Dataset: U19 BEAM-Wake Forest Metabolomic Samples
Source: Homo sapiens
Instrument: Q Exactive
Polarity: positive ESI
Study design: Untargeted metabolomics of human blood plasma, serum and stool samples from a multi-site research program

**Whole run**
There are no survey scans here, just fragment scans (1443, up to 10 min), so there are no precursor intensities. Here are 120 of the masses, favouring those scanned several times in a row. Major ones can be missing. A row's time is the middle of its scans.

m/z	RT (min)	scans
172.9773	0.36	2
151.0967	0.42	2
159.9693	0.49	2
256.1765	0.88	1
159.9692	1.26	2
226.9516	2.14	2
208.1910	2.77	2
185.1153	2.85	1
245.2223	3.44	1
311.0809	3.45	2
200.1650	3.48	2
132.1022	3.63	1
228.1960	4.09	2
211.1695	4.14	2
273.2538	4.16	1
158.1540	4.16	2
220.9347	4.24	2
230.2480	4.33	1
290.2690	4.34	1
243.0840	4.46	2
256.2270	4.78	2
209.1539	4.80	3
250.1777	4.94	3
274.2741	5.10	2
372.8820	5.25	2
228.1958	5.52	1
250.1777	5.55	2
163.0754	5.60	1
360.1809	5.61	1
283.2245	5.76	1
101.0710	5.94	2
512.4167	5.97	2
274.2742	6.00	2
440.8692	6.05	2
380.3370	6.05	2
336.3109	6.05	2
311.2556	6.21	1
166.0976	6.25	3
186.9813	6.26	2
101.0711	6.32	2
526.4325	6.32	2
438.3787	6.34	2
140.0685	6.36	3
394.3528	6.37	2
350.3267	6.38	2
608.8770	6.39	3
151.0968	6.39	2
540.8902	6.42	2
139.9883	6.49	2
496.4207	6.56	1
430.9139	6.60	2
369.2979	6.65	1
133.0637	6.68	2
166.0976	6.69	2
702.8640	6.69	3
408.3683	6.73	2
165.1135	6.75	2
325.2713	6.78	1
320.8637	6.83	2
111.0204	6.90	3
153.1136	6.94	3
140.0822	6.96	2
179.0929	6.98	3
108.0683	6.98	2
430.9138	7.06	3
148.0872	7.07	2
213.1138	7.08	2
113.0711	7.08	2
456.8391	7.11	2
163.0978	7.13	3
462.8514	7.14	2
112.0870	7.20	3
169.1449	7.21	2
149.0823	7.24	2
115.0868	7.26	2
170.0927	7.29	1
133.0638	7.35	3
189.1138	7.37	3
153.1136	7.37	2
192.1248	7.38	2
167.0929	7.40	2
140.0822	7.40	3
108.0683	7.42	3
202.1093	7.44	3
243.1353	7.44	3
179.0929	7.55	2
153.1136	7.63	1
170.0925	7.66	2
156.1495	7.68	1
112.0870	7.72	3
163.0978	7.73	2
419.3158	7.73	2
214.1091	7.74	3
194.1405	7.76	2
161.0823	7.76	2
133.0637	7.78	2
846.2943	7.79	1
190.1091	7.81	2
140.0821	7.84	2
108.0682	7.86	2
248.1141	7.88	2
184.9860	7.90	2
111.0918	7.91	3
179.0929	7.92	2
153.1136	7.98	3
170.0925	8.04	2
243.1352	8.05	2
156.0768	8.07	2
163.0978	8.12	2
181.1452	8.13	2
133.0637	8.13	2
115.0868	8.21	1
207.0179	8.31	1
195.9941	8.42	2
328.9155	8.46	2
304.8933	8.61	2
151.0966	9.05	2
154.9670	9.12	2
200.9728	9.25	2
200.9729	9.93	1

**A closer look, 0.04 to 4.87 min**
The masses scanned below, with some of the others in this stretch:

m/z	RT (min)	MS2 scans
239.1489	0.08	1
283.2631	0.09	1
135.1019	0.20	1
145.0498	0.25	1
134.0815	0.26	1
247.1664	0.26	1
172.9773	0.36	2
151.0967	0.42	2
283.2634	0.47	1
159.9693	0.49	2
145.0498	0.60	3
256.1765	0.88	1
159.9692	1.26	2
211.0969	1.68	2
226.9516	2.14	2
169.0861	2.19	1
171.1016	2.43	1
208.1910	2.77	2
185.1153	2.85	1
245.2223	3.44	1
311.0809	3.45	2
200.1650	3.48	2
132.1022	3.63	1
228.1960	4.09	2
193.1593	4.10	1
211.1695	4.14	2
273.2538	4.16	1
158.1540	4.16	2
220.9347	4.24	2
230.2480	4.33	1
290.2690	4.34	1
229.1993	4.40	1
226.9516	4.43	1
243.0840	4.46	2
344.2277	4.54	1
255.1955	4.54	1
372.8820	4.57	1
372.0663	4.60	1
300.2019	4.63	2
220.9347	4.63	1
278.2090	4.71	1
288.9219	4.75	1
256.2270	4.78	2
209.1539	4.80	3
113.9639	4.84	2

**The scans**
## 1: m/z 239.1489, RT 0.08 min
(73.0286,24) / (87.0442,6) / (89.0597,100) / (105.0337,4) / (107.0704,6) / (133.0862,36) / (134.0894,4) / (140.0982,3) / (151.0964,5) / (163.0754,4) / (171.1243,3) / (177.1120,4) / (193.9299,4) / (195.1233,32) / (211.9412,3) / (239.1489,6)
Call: The ion is C10H23O6+. Class: Organooxygen compounds.
Peak assignments: 73.0286 C3H5O2+ | 87.0442 C4H7O2+ | 89.0597 C4H9O2+ | 107.0704 C4H11O3+ | 133.0862 C6H13O3+ | 151.0964 C6H15O4+ loss of C4H8O2 | 195.1233 C8H19O5+ loss of C2H4O | 239.1489 C10H23O6+ precursor

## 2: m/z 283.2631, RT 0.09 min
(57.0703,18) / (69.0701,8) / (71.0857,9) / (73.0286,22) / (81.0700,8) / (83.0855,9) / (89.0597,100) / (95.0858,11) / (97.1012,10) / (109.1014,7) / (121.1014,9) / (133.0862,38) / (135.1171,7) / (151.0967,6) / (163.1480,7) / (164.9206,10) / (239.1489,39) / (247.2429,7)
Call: The ion is C18H35O2+.
Peak assignments: 57.0703 C4H9+ | 69.0701 C5H9+ | 71.0857 C5H11+ | 73.0286 C3H5O2+ | 81.0700 C6H9+ | 83.0855 C6H11+ | 95.0858 C7H11+ | 97.1012 C7H13+ | 109.1014 C8H13+ | 121.1014 C9H13+ | 135.1171 C10H15+ | 247.2429 C18H31+ loss of 2 H2O

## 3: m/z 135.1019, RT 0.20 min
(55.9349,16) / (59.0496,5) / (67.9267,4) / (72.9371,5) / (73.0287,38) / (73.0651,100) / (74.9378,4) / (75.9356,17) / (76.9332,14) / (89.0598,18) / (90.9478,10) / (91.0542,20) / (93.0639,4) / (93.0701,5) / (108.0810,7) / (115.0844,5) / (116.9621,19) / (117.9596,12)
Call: Likely formula C6H14O3 ([M+H]+, ion C6H15O3+). Class: Organooxygen compounds.
Chance of each structure for C6H14O3 [M+H]+: 2-(2-Ethoxyethoxy)ethanol, CCOCCOCCO: 0.38 | something else: 0.62
Peak assignments: 59.0496 C3H7O+ loss of C3H8O2 | 73.0287 C3H5O2+ | 73.0651 C4H9O+ loss of C2H6O2 | 89.0598 C4H9O2+ loss of C2H6O

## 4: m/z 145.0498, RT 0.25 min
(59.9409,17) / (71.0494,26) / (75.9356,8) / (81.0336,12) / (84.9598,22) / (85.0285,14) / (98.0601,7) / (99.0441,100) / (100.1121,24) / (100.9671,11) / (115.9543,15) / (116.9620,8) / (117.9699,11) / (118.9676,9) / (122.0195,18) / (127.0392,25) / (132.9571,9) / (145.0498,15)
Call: The ion is C6H9O4+.
Peak assignments: 71.0494 C4H7O+ loss of C2H2O3 | 81.0336 C5H5O+ loss of CH2O2 + H2O | 85.0285 C4H5O2+ loss of C2H4O2 | 99.0441 C5H7O2+ loss of CH2O2 | 127.0392 C6H7O3+ loss of H2O | 145.0498 C6H9O4+ precursor

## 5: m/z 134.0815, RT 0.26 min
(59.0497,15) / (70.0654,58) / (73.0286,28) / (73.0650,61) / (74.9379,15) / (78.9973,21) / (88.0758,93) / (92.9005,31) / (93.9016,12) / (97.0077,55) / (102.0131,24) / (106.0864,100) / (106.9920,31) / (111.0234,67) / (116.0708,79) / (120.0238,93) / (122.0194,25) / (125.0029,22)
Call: Likely formula C5H11NO3 ([M+H]+, ion C5H12NO3+).
Chance of each structure for C5H11NO3 [M+H]+: N,N-Bis(2-hydroxyethyl)formamide, O=CN(CCO)CCO: 0.12 | something else: 0.88
Peak assignments: 59.0497 C3H7O+ loss of C2H5NO2 | 70.0654 C4H8N+ loss of CH2O2 + H2O | 73.0286 C3H5O2+ loss of C2H7NO | 73.0650 C4H9O+ loss of CH3NO2 | 88.0758 C4H10NO+ loss of CH2O2 | 106.0864 C4H12NO2+ loss of CO | 116.0708 C5H10NO2+ loss of H2O

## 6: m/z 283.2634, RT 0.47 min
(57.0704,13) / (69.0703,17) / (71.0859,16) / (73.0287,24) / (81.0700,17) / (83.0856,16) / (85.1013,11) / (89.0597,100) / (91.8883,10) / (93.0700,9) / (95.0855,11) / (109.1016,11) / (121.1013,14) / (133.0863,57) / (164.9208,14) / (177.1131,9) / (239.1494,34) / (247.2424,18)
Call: The ion is C18H35O2+.
Peak assignments: 57.0704 C4H9+ | 69.0703 C5H9+ | 71.0859 C5H11+ | 73.0287 C3H5O2+ | 81.0700 C6H9+ | 83.0856 C6H11+ | 85.1013 C6H13+ | 93.0700 C7H9+ | 95.0855 C7H11+ | 109.1016 C8H13+ | 121.1013 C9H13+ | 247.2424 C18H31+ loss of 2 H2O

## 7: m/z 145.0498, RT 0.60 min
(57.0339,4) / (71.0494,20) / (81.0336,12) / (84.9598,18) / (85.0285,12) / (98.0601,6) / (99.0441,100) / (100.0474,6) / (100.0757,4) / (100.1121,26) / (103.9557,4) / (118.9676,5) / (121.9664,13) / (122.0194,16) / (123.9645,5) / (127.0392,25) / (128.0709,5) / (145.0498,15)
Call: The ion is C6H9O4+.
Peak assignments: 57.0339 C3H5O+ loss of C3H4O3 | 71.0494 C4H7O+ loss of C2H2O3 | 81.0336 C5H5O+ loss of CH2O2 + H2O | 85.0285 C4H5O2+ loss of C2H4O2 | 99.0441 C5H7O2+ loss of CH2O2 | 127.0392 C6H7O3+ loss of H2O | 145.0498 C6H9O4+ precursor

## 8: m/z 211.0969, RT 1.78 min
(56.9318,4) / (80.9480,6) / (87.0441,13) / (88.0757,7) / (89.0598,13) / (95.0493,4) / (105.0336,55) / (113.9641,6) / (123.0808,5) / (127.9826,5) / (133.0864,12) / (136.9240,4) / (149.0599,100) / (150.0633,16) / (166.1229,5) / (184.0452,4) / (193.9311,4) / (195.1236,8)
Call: Likely formula C11H14O4 ([M+H]+, ion C11H15O4+). Class: Benzene and substituted derivatives.
Chance of each structure for C11H14O4 [M+H]+: 2-(2-Hydroxyethoxy)ethyl benzoate, O=C(OCCOCCO)c1ccccc1: 0.57 | something else: 0.43
Peak assignments: 87.0441 C4H7O2+ | 89.0598 C4H9O2+ | 95.0493 C6H7O+ | 105.0336 C7H5O+ | 123.0808 C8H11O+ loss of C3H4O3 | 149.0599 C9H9O2+ loss of C2H6O2

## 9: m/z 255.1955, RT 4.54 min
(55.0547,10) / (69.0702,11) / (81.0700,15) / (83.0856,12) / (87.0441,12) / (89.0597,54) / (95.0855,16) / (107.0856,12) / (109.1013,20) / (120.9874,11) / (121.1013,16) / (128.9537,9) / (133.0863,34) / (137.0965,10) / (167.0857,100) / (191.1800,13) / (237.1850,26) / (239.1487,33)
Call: Likely formula C15H26O3 ([M+H]+, ion C15H27O3+).
Peak assignments: 55.0547 C4H7+ | 69.0702 C5H9+ | 81.0700 C6H9+ | 83.0856 C6H11+ | 87.0441 C4H7O2+ | 95.0855 C7H11+ | 107.0856 C8H11+ | 109.1013 C8H13+ | 121.1013 C9H13+ | 137.0965 C9H13O+ | 191.1800 C14H23+ loss of CH2O2 + H2O | 237.1850 C15H25O2+ loss of H2O

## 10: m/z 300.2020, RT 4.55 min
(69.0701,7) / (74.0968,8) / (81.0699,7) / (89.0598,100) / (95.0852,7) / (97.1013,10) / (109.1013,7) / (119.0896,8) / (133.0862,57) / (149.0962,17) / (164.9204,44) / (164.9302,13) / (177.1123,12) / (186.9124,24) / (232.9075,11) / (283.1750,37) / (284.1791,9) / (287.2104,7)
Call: [M+NH4]+ of C12H26O7; best candidate, uncertain: Hexaethylene glycol, OCCOCCOCCOCCOCCOCCO. Class: Organooxygen compounds.
Chance of each structure for C12H26O7 [M+NH4]+: Hexaethylene glycol, OCCOCCOCCOCCOCCOCCO: 0.64 | something else: 0.36
Peak assignments: 69.0701 C5H9+ | 81.0699 C6H9+ | 89.0598 C4H9O2+ | 95.0852 C7H11+ | 97.1013 C7H13+ | 109.1013 C8H13+ | 133.0862 C6H13O3+ | 149.0962 C10H13O+ | 283.1750 C12H27O7+ loss of NH3

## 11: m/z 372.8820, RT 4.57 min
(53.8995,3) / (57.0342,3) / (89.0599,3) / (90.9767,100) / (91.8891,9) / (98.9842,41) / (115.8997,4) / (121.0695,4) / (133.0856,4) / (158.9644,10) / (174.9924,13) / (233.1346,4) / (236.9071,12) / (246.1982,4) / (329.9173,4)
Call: Reads as inorganic or metal-containing ion.

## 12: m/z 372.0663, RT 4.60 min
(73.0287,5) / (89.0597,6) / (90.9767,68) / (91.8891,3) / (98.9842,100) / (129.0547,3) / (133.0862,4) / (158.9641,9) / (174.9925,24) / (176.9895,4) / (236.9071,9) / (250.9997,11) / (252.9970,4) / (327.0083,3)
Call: Reads as inorganic or metal-containing ion.

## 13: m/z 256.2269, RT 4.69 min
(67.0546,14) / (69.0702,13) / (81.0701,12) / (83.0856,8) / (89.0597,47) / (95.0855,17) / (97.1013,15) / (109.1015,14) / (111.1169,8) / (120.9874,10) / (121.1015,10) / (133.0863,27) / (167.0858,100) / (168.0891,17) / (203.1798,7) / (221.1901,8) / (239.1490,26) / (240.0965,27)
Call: Best ion formula, uncertain: C15H30NO2+. Some main peaks are unassigned, so the spectrum may be mixed.

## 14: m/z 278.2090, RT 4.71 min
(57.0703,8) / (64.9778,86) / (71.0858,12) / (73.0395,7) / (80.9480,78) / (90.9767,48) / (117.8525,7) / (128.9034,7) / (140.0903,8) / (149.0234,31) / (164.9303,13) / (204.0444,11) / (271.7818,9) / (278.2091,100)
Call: The ion is C15H29NNaO2+. This ion alone may not settle the call. Some main peaks are unassigned, so the spectrum may be mixed.

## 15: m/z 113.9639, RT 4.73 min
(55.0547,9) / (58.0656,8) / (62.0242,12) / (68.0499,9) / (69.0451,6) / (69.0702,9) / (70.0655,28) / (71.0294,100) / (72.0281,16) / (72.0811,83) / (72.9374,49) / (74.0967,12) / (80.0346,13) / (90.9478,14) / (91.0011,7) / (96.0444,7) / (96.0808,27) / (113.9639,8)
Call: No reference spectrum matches. Formula: undetermined.

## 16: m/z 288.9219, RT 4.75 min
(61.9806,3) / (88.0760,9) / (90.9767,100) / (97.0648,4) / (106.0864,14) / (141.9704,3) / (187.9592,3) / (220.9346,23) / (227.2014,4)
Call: Reads as inorganic or metal-containing ion.

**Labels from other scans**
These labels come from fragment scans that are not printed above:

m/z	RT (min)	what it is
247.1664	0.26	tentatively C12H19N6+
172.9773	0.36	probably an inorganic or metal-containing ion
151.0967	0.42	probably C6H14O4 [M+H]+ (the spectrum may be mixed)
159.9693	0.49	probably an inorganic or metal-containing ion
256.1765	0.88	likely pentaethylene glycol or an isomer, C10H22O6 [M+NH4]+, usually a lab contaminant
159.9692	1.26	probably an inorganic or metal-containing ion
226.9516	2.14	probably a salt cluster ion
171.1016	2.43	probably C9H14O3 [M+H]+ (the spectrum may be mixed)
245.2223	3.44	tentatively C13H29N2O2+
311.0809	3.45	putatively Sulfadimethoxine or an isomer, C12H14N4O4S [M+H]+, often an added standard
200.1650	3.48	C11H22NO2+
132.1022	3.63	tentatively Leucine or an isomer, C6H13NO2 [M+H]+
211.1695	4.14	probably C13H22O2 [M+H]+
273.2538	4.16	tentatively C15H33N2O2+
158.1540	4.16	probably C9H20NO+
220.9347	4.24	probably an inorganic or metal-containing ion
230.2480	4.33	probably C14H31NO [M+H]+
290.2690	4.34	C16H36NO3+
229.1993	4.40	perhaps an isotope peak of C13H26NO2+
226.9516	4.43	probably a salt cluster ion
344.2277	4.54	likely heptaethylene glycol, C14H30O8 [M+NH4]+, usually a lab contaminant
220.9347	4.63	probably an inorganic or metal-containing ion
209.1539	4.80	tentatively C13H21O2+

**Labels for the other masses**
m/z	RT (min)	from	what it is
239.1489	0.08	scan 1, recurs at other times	C10H23O6+ (perhaps background, or a peak's tail)
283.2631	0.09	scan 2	C18H35O2+
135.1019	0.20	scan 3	probably C6H14O3 [M+H]+
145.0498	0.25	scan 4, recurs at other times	C6H9O4+ (perhaps background, or a peak's tail)
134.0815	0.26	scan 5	probably C5H11NO3 [M+H]+
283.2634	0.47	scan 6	C18H35O2+
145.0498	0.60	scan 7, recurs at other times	C6H9O4+ (perhaps background, or a peak's tail)
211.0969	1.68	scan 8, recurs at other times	probably C11H14O4 [M+H]+ (perhaps background, or a peak's tail)
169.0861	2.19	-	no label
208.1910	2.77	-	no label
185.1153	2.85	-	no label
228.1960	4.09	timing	probably [M+NH4]+ of the molecule that gives 211.1695 (C13H22O2)
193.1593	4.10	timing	probably [M+H-H2O]+ of the molecule that gives 211.1695 (C13H22O2)
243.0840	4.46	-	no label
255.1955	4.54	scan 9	probably C15H26O3 [M+H]+
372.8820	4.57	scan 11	probably an inorganic or metal-containing ion
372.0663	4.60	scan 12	probably an inorganic or metal-containing ion
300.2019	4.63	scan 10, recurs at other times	tentatively Hexaethylene glycol, C12H26O7 [M+NH4]+, usually a lab contaminant (perhaps background, or a peak's tail)
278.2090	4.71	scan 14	probably C15H29NNaO2+ (the spectrum may be mixed)
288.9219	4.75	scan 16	probably an inorganic or metal-containing ion
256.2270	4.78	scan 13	tentatively C15H30NO2+ (the spectrum may be mixed)
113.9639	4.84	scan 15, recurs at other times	no label (perhaps background, or a peak's tail)

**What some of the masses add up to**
- At 4.14 min, 3 masses probably come from one molecule, C13H22O2: 211.1695 [M+H]+, 228.1960 [M+NH4]+ and 193.1593 [M+H-H2O]+.